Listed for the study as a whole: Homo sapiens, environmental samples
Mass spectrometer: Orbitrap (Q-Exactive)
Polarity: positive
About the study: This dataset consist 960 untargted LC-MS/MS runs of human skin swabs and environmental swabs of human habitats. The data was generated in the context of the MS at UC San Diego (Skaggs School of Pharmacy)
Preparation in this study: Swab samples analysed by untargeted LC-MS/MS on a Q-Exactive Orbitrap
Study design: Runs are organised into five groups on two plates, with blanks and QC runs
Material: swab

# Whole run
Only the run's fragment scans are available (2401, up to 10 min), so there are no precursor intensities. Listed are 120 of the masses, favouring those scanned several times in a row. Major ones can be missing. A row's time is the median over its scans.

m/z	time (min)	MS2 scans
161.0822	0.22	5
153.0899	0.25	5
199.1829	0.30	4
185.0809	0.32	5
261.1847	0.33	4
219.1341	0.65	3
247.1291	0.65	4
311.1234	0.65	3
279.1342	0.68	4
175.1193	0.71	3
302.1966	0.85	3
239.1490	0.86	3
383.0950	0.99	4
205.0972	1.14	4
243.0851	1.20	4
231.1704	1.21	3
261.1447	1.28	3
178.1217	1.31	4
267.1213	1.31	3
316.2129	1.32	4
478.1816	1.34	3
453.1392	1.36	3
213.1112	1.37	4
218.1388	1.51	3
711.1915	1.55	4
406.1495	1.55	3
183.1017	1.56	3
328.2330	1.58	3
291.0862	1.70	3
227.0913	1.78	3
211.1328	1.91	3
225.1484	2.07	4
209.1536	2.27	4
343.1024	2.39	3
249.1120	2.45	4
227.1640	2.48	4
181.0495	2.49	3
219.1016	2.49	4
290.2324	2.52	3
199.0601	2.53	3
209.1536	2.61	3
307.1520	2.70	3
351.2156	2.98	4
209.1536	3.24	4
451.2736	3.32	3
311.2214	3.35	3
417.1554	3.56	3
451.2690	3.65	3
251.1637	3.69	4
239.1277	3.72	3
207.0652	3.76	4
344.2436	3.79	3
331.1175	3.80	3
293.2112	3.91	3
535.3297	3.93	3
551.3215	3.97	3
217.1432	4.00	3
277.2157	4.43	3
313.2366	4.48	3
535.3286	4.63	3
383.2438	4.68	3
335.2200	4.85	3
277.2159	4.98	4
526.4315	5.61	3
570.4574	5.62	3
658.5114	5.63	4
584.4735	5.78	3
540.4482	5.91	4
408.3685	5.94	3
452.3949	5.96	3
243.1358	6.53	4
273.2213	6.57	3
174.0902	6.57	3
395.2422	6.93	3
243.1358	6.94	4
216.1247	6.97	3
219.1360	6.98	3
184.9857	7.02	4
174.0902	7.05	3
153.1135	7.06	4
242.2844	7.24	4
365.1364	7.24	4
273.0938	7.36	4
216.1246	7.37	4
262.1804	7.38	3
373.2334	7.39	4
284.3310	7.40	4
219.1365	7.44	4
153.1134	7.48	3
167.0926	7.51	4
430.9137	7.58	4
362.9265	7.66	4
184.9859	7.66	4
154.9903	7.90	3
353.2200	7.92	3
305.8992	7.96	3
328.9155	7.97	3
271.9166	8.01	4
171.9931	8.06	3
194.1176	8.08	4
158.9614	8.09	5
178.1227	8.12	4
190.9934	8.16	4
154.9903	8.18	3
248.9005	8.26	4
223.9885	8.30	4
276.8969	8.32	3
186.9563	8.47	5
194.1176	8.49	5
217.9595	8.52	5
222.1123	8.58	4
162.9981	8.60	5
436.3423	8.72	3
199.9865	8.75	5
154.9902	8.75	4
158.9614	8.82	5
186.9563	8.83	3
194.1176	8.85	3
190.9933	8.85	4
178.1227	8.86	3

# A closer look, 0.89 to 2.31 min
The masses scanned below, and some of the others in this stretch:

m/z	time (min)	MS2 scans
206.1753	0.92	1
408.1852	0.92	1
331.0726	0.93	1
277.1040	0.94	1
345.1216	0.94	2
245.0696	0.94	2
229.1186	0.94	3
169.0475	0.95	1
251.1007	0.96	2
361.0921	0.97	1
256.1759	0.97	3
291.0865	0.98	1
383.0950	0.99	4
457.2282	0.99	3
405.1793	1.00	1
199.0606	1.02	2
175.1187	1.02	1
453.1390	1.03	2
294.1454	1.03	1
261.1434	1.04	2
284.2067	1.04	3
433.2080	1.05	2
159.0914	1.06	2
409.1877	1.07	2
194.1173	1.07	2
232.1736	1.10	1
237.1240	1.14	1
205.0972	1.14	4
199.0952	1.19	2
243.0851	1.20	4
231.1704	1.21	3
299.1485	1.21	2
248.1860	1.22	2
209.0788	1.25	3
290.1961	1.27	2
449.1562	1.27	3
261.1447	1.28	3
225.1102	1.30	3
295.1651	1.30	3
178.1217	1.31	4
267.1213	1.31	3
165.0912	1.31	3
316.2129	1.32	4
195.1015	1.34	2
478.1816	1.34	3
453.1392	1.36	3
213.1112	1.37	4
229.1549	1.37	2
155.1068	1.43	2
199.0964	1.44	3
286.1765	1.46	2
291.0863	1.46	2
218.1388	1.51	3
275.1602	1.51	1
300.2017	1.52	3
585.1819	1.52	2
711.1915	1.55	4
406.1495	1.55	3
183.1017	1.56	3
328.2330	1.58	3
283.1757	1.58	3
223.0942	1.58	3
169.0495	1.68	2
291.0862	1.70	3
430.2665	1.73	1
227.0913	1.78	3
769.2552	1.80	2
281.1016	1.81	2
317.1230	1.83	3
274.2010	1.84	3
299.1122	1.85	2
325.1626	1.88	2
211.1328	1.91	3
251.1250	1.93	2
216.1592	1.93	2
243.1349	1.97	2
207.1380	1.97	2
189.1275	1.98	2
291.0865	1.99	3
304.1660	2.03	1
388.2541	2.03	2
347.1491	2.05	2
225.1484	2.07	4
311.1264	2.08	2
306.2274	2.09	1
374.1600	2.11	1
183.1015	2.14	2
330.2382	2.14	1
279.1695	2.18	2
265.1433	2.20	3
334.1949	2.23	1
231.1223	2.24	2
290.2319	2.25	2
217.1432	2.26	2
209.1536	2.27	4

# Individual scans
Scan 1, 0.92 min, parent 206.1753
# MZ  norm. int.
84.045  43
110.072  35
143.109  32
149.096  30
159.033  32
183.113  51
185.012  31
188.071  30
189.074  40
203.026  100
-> Ion formula probably C10H24NO3+. A better scan would help confirm this. Some main peaks are unassigned, so the spectrum may be mixed.

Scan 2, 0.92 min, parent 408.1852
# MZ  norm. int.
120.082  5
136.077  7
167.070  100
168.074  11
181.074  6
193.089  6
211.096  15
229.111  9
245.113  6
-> Tentatively COc1cc(CC(O)CO)cc(OC)c1OC1OC(CO)C(O)C(O)C1O or a related isomer (C17H26O10, [M+NH4]+).
Peak assignments: m/z 167.070 C9H11O3+; m/z 211.096 C11H15O4+

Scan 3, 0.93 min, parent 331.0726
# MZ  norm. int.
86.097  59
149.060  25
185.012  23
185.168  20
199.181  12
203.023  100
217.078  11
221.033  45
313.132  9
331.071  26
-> Low-mass fragments fit 86.097 C5H12N+.

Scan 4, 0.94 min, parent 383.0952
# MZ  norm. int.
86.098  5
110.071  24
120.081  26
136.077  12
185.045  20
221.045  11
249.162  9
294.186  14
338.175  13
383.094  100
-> Low-mass fragments fit 120.081 C8H10N+.

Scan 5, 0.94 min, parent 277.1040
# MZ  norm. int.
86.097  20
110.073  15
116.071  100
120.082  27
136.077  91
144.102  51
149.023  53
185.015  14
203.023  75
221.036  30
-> Low-mass fragments fit 116.071 C5H10NO2+.

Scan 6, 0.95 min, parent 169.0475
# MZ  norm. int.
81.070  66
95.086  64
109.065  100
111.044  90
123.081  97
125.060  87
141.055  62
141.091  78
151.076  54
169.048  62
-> Ion formula probably C6H10NaO4+. A better scan would help confirm this. Some main peaks are unassigned, so the spectrum may be mixed.

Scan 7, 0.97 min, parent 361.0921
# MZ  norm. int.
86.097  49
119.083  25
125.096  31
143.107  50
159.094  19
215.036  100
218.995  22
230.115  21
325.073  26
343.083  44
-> Losses from the precursor: H2O to 343.083. Low-mass fragments fit 143.107 C8H15O2+, 86.097 C5H12N+.

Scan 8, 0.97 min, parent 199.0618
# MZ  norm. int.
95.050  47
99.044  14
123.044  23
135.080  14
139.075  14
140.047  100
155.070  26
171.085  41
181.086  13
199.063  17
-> Low-mass fragments fit 135.080 C9H11O+, 123.044 C7H7O2+, 99.044 C5H7O2+, 95.050 C6H7O+.

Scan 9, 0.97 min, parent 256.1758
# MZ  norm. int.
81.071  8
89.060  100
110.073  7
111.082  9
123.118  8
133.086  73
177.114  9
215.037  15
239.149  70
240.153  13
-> [M+NH4]+ of C10H22O6; best candidate, uncertain: pentaethylene glycol, OCCOCCOCCOCCOCCO.
Chance of each structure for C10H22O6 [M+NH4]+: pentaethylene glycol, OCCOCCOCCOCCOCCO (0.53); something else (0.47)
Peak assignments: m/z 89.060 C4H9O2+; m/z 133.086 C6H13O3+; m/z 239.149 C10H23O6+ (loss of NH3)

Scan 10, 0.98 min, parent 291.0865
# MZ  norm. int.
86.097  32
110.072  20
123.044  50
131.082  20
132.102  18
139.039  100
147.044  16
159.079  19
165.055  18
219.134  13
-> Low-mass fragments fit 132.102 C6H14NO2+, 131.082 C5H11N2O2+, 123.044 C7H7O2+, 86.097 C5H12N+.

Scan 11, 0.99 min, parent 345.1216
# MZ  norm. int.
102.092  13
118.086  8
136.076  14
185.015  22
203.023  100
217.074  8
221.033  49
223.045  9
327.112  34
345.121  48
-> Formula candidates: C14H22N2O6P+, score 0.49. Losses from the precursor: H2O to 327.112. Low-mass fragments fit 118.086 C5H12NO2+, 102.092 C5H12NO+.

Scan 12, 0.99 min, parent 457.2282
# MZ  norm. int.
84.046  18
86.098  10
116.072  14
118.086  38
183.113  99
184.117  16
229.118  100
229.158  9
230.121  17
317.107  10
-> Ion formula probably C20H33N4O8+. Class: Carboxylic acids and derivatives.
Peak assignments: m/z 118.086 C5H12NO2+; m/z 183.113 C9H15N2O2+; m/z 229.118 C10H17N2O4+; m/z 229.158 C16H21O+

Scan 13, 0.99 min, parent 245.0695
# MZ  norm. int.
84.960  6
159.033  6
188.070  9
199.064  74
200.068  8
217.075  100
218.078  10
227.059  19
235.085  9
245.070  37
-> Likely metal adduct ion.

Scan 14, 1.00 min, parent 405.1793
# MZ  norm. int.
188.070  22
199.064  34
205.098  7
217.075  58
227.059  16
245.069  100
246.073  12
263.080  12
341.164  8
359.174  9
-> Formula candidates: C16H29N4O6S+, score 0.10.

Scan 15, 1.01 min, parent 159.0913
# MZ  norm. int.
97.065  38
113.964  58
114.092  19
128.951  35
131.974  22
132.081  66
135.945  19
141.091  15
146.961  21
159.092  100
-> Likely formula C10H10N2 ([M+H]+, ion C10H11N2+). Some main peaks are unassigned, so the spectrum may be mixed.

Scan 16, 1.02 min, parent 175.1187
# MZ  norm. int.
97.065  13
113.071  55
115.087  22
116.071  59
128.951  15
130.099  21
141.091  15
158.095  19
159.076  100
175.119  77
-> Ion formula probably C6H15N4O2+. A better scan would help confirm this.

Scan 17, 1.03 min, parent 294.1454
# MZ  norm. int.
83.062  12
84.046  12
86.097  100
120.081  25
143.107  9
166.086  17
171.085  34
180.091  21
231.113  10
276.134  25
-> Tentatively Gln-Phe, NC(=O)CCC(N)C(=O)NC(Cc1ccccc1)C(=O)O or a related isomer (C14H19N3O4, [M+H]+). Class: Carboxylic acids and derivatives.
Chance of each structure for C14H19N3O4 [M+H]+: Gln-Phe, NC(=O)CCC(N)C(=O)NC(Cc1ccccc1)C(=O)O (0.38); something else (0.62)
Peak assignments: m/z 86.097 C5H12N+; m/z 120.081 C8H10N+; m/z 143.107 C8H15O2+; m/z 166.086 C9H12NO2+; m/z 231.113 C13H15N2O2+ (loss of CH5NO2); m/z 276.134 C14H18N3O3+ (loss of H2O)

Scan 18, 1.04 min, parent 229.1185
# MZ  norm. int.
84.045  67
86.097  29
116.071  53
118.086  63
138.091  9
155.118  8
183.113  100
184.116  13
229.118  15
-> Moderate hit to Pyroglutamylvaline, CC(C)C(NC(=O)C1CCC(=O)N1)C(=O)O; C10H16N2O4 as [M+H]+. The formula is firmer than the structure.
Peak assignments: m/z 84.045 C4H6NO+; m/z 86.097 C5H12N+; m/z 116.071 C5H10NO2+; m/z 118.086 C5H12NO2+; m/z 138.091 C8H12NO+ (loss of C2H5NO3); m/z 155.118 C8H15N2O+ (loss of C2H2O3); m/z 183.113 C9H15N2O2+ (loss of CH2O2); m/z 229.118 precursor

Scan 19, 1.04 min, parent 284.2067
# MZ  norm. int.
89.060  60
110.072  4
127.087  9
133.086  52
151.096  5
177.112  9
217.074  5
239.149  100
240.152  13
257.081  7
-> [M+NH4]+ of C12H26O6; best candidate, uncertain: 3,6,9,12,15-Pentaoxaheptadecan-1-ol, CCOCCOCCOCCOCCOCCO. Class: Organooxygen compounds.
Chance of each structure for C12H26O6 [M+NH4]+: 3,6,9,12,15-Pentaoxaheptadecan-1-ol, CCOCCOCCOCCOCCOCCO (0.53); something else (0.47)
Peak assignments: m/z 89.060 C4H9O2+; m/z 133.086 C6H13O3+; m/z 151.096 C6H15O4+; m/z 239.149 C10H23O6+ (loss of C2H7N)

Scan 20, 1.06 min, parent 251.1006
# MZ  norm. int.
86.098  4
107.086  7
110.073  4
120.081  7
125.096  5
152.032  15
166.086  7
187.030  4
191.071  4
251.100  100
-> Elutes with scan 18, and the two masses fit one molecule, C10H16N2O4, as [M+H]+ there and [M+Na]+ here. So this ion is probably C10H16N2NaO4+.
Chance of each structure for C10H16N2O4 [M+Na]+: 3-(3,6-dioxo-5-propan-2-ylpiperazin-2-yl)propanoic acid, CC(C)C1NC(=O)C(CCC(=O)O)NC1=O (0.23); something else (0.77)
Peak assignments: m/z 107.086 C8H11+; m/z 120.081 C8H10N+; m/z 152.032 C5H7NNaO3+ (loss of C5H9NO); m/z 166.086 C9H12NO2+ (loss of CH4NNaO2); m/z 251.100 precursor

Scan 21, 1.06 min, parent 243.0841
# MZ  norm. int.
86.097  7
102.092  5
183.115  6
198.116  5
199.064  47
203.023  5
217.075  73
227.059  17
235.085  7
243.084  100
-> Ion formula C9H16NaO6+; adduct and structure open. Another ion of the same compound would help confirm this. Some main peaks are unassigned, so the spectrum may be mixed.

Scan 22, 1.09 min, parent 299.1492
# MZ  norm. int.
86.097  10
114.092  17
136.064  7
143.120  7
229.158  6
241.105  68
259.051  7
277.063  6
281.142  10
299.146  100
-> Low-mass fragments fit 114.092 C6H12NO+, 86.097 C5H12N+.

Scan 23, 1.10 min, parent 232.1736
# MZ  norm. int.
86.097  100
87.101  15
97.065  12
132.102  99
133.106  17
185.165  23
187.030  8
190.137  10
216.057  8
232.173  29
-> Likely formula C11H22N2O3 ([M+H]+, ion C11H23N2O3+). What was isolated is the M+1 isotope of that ion.

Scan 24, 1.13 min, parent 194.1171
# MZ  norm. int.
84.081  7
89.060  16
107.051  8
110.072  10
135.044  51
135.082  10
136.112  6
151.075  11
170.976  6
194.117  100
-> Likely formula C11H15NO2 ([M+H]+, ion C11H16NO2+).
Peak assignments: m/z 84.081 C5H10N+; m/z 135.044 C8H7O2+ (loss of C3H9N); m/z 136.112 C9H14N+ (loss of C2H2O2); m/z 151.075 C9H11O2+ (loss of C2H5N); m/z 194.117 precursor

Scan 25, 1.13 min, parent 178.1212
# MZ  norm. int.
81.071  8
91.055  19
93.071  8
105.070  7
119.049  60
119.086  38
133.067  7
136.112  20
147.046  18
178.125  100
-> Low-mass fragments fit 136.112 C9H14N+, 119.086 C9H11+, 105.070 C8H9+, 91.055 C7H7+.

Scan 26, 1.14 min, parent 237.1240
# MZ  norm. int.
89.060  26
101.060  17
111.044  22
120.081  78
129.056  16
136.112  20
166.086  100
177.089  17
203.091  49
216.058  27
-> Likely formula C12H16N2O3 ([M+H]+, ion C12H17N2O3+). A better scan would help confirm this.
Chance of each structure for C12H16N2O3 [M+H]+: 2-[[2-(methylamino)acetyl]amino]-3-phenylpropanoic acid, CNCC(=O)NC(Cc1ccccc1)C(=O)O (in silico) (0.17); beta-Ala-Phe, NCCC(=O)NC(Cc1ccccc1)C(=O)O (0.04); something else (0.79)
Peak assignments: m/z 101.060 C5H9O2+; m/z 111.044 C6H7O2+; m/z 120.081 C8H10N+; m/z 129.056 C9H7N+•; m/z 136.112 C9H14N+; m/z 166.086 C9H12NO2+ (loss of C3H5NO)

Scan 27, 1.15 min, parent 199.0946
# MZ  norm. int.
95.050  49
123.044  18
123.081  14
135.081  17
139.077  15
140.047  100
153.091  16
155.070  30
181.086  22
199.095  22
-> Ion formula probably C8H16NaO4+. Another ion of the same compound would help confirm this.

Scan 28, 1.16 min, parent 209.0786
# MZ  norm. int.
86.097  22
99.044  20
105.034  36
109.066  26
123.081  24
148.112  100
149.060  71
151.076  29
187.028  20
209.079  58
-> Low-mass fragments fit 99.044 C5H7O2+.

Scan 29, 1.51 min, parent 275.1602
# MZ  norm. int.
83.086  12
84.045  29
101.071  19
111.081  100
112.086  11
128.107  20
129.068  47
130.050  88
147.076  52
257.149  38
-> Likely formula C12H22N2O5 ([M+H]+, ion C12H23N2O5+). Class: Carboxylic acids and derivatives.
Peak assignments: m/z 83.086 C6H11+; m/z 84.045 C4H6NO+; m/z 101.071 C4H9N2O+; m/z 111.081 C7H11O+; m/z 128.107 C7H14NO+; m/z 130.050 C5H8NO3+; m/z 147.076 C5H11N2O3+; m/z 257.149 C12H21N2O4+ (loss of H2O)

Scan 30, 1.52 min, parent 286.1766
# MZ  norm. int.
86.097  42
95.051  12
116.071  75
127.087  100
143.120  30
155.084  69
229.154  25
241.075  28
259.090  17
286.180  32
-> Likely formula C13H23N3O4 ([M+H]+, ion C13H24N3O4+).
Peak assignments: m/z 86.097 C5H12N+; m/z 116.071 C5H10NO2+; m/z 127.087 C6H11N2O+; m/z 229.154 C11H21N2O3+ (loss of C2H3NO)

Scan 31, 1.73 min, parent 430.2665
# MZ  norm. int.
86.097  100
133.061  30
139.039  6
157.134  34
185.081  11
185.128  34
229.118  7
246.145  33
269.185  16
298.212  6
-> Likely formula C19H35N5O6 ([M+H]+, ion C19H36N5O6+).
Peak assignments: m/z 86.097 C5H12N+; m/z 133.061 C4H9N2O3+; m/z 139.039 C7H7O3+; m/z 157.134 C8H17N2O+; m/z 185.081 C9H13O4+; m/z 185.128 C9H17N2O2+; m/z 229.118 C10H17N2O4+; m/z 246.145 C10H20N3O4+; m/z 269.185 C14H25N2O3+; m/z 298.212 C15H28N3O3+

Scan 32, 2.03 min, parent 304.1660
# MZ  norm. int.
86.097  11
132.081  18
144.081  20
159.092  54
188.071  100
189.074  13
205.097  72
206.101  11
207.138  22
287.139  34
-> Best formula C16H21N3O3 as [M+H]+; not identified further.
Peak assignments: m/z 86.097 C5H12N+; m/z 132.081 C9H10N+; m/z 144.081 C10H10N+; m/z 159.092 C10H11N2+; m/z 188.071 C11H10NO2+; m/z 205.097 C11H13N2O2+ (loss of C5H9NO); m/z 207.138 C13H19O2+ (loss of C3H3N3O); m/z 287.139 C16H19N2O3+ (loss of NH3)

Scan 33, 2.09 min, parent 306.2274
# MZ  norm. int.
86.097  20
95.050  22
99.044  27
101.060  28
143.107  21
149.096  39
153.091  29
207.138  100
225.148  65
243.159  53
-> Ion formula C15H32NO5+; adduct and structure open.
Peak assignments: m/z 95.050 C6H7O+; m/z 99.044 C5H7O2+; m/z 101.060 C5H9O2+; m/z 143.107 C8H15O2+; m/z 149.096 C10H13O+; m/z 153.091 C9H13O2+; m/z 207.138 C13H19O2+; m/z 225.148 C13H21O3+; m/z 243.159 C13H23O4+

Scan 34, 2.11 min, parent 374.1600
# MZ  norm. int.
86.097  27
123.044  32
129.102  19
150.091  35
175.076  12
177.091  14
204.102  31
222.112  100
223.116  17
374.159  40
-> Likely formula C20H23NO6 ([M+H]+, ion C20H24NO6+).
Peak assignments: m/z 86.097 C5H12N+; m/z 123.044 C7H7O2+; m/z 150.091 C9H12NO+; m/z 175.076 C11H11O2+; m/z 177.091 C11H13O2+; m/z 204.102 C12H14NO2+; m/z 222.112 C12H16NO3+; m/z 374.159 precursor

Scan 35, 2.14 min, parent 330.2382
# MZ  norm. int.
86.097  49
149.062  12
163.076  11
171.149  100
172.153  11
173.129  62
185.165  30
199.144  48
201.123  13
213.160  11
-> Likely formula C16H31N3O4 ([M+H]+, ion C16H32N3O4+).
Peak assignments: m/z 86.097 C5H12N+; m/z 163.076 C10H11O2+; m/z 171.149 C9H19N2O+; m/z 173.129 C8H17N2O2+; m/z 185.165 C10H21N2O+; m/z 199.144 C10H19N2O2+; m/z 201.123 C9H17N2O3+; m/z 213.160 C11H21N2O2+

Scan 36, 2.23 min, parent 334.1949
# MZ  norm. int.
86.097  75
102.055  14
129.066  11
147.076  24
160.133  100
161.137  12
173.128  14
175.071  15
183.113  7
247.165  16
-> Likely formula C14H27N3O6 ([M+H]+, ion C14H28N3O6+). Class: Polypeptides.
Chance of each structure for C14H27N3O6 [M+H]+: CCOC(=O)C(CC(C)C)NC(=O)C(CO)NC(=O)C(N)CO (in silico) (0.12); something else (0.88)
Peak assignments: m/z 86.097 C5H12N+; m/z 102.055 C4H8NO2+; m/z 129.066 C5H9N2O2+; m/z 147.076 C5H11N2O3+; m/z 160.133 C8H18NO2+; m/z 173.128 C8H17N2O2+; m/z 175.071 C6H11N2O4+; m/z 183.113 C9H15N2O2+; m/z 247.165 C11H23N2O4+ (loss of C3H5NO2)

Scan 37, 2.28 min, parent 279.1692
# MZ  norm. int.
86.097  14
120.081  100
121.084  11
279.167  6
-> C15H22N2O3, seen as [M+H]+. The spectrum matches H-Phe-Leu-OH, CC(C)CC(NC(=O)C(N)Cc1ccccc1)C(=O)O (MSI level 2). Could also be Phenylalanylisoleucine (CCC(C)C(NC(=O)C(N)Cc1ccccc1)C(=O)O).
Peak assignments: m/z 86.097 C5H12N+; m/z 120.081 C8H10N+

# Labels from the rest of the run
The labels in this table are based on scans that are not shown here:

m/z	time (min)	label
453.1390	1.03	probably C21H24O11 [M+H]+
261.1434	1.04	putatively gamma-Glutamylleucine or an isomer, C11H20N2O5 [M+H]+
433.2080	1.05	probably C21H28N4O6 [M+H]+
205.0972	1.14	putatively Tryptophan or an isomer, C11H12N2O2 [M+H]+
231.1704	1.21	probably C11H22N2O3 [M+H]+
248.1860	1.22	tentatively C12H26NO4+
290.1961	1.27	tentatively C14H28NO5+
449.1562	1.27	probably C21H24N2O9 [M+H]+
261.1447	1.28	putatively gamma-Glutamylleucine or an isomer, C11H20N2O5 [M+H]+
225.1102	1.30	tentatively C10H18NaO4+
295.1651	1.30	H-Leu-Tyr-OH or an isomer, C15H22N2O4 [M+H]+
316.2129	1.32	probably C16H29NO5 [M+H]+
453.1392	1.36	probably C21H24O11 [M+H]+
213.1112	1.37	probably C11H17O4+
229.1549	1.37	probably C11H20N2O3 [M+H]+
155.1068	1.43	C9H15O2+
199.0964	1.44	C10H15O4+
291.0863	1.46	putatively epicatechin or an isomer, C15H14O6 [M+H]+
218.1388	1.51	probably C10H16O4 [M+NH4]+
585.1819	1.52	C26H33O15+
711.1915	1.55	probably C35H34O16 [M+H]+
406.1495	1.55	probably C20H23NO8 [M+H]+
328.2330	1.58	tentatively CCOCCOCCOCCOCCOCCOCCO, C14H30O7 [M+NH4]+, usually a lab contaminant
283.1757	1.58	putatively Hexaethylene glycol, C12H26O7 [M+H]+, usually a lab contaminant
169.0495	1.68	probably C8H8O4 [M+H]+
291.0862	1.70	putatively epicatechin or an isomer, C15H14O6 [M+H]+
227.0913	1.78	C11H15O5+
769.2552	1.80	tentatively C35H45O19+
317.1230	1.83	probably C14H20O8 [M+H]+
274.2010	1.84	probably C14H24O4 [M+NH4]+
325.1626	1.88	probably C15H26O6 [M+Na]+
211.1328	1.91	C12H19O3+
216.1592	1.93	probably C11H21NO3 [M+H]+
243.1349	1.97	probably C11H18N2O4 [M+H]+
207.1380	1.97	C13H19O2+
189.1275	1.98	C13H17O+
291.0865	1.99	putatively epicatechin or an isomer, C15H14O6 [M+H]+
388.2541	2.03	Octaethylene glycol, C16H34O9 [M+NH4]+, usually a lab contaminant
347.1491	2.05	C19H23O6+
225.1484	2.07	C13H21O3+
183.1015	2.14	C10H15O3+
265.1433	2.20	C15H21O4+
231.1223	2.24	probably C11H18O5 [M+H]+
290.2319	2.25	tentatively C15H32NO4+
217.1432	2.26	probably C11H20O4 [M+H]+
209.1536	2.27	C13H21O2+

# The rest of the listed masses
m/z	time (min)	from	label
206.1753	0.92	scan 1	tentatively C10H24NO3+ (the spectrum may be mixed)
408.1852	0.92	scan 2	tentatively COc1cc(CC(O)CO)cc(OC)c1OC1OC(CO)C(O)C(O)C1O or an isomer, C17H26O10 [M+NH4]+
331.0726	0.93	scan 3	not assigned
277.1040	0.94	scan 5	not assigned
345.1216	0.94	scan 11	not assigned
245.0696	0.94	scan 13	probably a metal adduct ion
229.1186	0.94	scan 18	tentatively Pyroglutamylvaline or an isomer, C10H16N2O4 [M+H]+
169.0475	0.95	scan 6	tentatively C6H10NaO4+ (the spectrum may be mixed)
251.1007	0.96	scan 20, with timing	probably [M+Na]+ of the molecule that gives 229.1186 (tentatively Pyroglutamylvaline or an isomer)
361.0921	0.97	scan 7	not assigned
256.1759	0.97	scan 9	tentatively pentaethylene glycol, C10H22O6 [M+NH4]+, usually a lab contaminant
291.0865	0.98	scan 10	not assigned
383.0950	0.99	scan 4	not assigned
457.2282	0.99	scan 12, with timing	probably [2M+H]+ of the molecule that gives 229.1186 (tentatively Pyroglutamylvaline or an isomer)
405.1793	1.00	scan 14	not assigned
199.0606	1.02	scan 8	not assigned
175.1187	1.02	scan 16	tentatively C6H15N4O2+
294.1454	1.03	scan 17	tentatively Gln-Phe or an isomer, C14H19N3O4 [M+H]+
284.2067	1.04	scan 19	tentatively 3,6,9,12,15-Pentaoxaheptadecan-1-ol, C12H26O6 [M+NH4]+, usually a lab contaminant
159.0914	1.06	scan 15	probably C10H10N2 [M+H]+ (the spectrum may be mixed)
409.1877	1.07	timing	probably [2M+H]+ of the molecule that gives 205.0972 (putatively Tryptophan or an isomer)
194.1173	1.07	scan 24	probably C11H15NO2 [M+H]+
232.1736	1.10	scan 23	perhaps an isotope peak of C11H23N2O3+
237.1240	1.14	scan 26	probably C12H16N2O3 [M+H]+
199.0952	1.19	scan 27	tentatively C8H16NaO4+
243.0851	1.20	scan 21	probably C9H16NaO6+ (the spectrum may be mixed)
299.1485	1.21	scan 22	not assigned
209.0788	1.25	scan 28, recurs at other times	not assigned (perhaps background, or a peak's tail)
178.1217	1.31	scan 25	not assigned
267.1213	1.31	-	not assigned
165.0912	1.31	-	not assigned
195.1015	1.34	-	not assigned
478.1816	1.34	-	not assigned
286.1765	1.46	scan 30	probably C13H23N3O4 [M+H]+
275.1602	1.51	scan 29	probably C12H22N2O5 [M+H]+
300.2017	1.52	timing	probably [M+NH4]+ of the molecule that gives 283.1757 (putatively Hexaethylene glycol), usually a lab contaminant
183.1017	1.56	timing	probably [M+H-H2O]+ of the molecule that gives 218.1388 (C10H16O4)
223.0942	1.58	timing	probably [M+Na]+ of the molecule that gives 218.1388 (C10H16O4)
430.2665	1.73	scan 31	probably C19H35N5O6 [M+H]+
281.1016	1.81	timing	probably [M+H-2H2O]+ of the molecule that gives 317.1230 (C14H20O8)
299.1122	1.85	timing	probably [M+H-H2O]+ of the molecule that gives 317.1230 (C14H20O8)
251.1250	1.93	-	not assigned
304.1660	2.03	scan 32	probably C16H21N3O3 [M+H]+
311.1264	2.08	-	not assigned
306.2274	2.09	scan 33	C15H32NO5+
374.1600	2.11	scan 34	probably C20H23NO6 [M+H]+
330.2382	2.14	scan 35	probably C16H31N3O4 [M+H]+
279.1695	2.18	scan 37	putatively H-Phe-Leu-OH or an isomer, C15H22N2O3 [M+H]+
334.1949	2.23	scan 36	probably C14H27N3O6 [M+H]+

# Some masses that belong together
- At 0.94 min, 3 masses probably come from one molecule, tentatively Pyroglutamylvaline or an isomer (C10H16N2O4): 229.1186 [M+H]+, 251.1007 [M+Na]+ and 457.2282 [2M+H]+.
- At 1.14 min, 2 masses probably come from one molecule, putatively Tryptophan or an isomer (C11H12N2O2): 205.0972 [M+H]+ and 409.1877 [2M+H]+.
- At 1.51 min, 3 masses probably come from one molecule, C10H16O4: 218.1388 [M+NH4]+, 223.0942 [M+Na]+ and 183.1017 [M+H-H2O]+.
- At 1.58 min, 2 masses probably come from one molecule, putatively Hexaethylene glycol (C12H26O7), usually a lab contaminant: 283.1757 [M+H]+ and 300.2017 [M+NH4]+.
- At 1.83 min, 3 masses probably come from one molecule, C14H20O8: 317.1230 [M+H]+, 299.1122 [M+H-H2O]+ and 281.1016 [M+H-2H2O]+.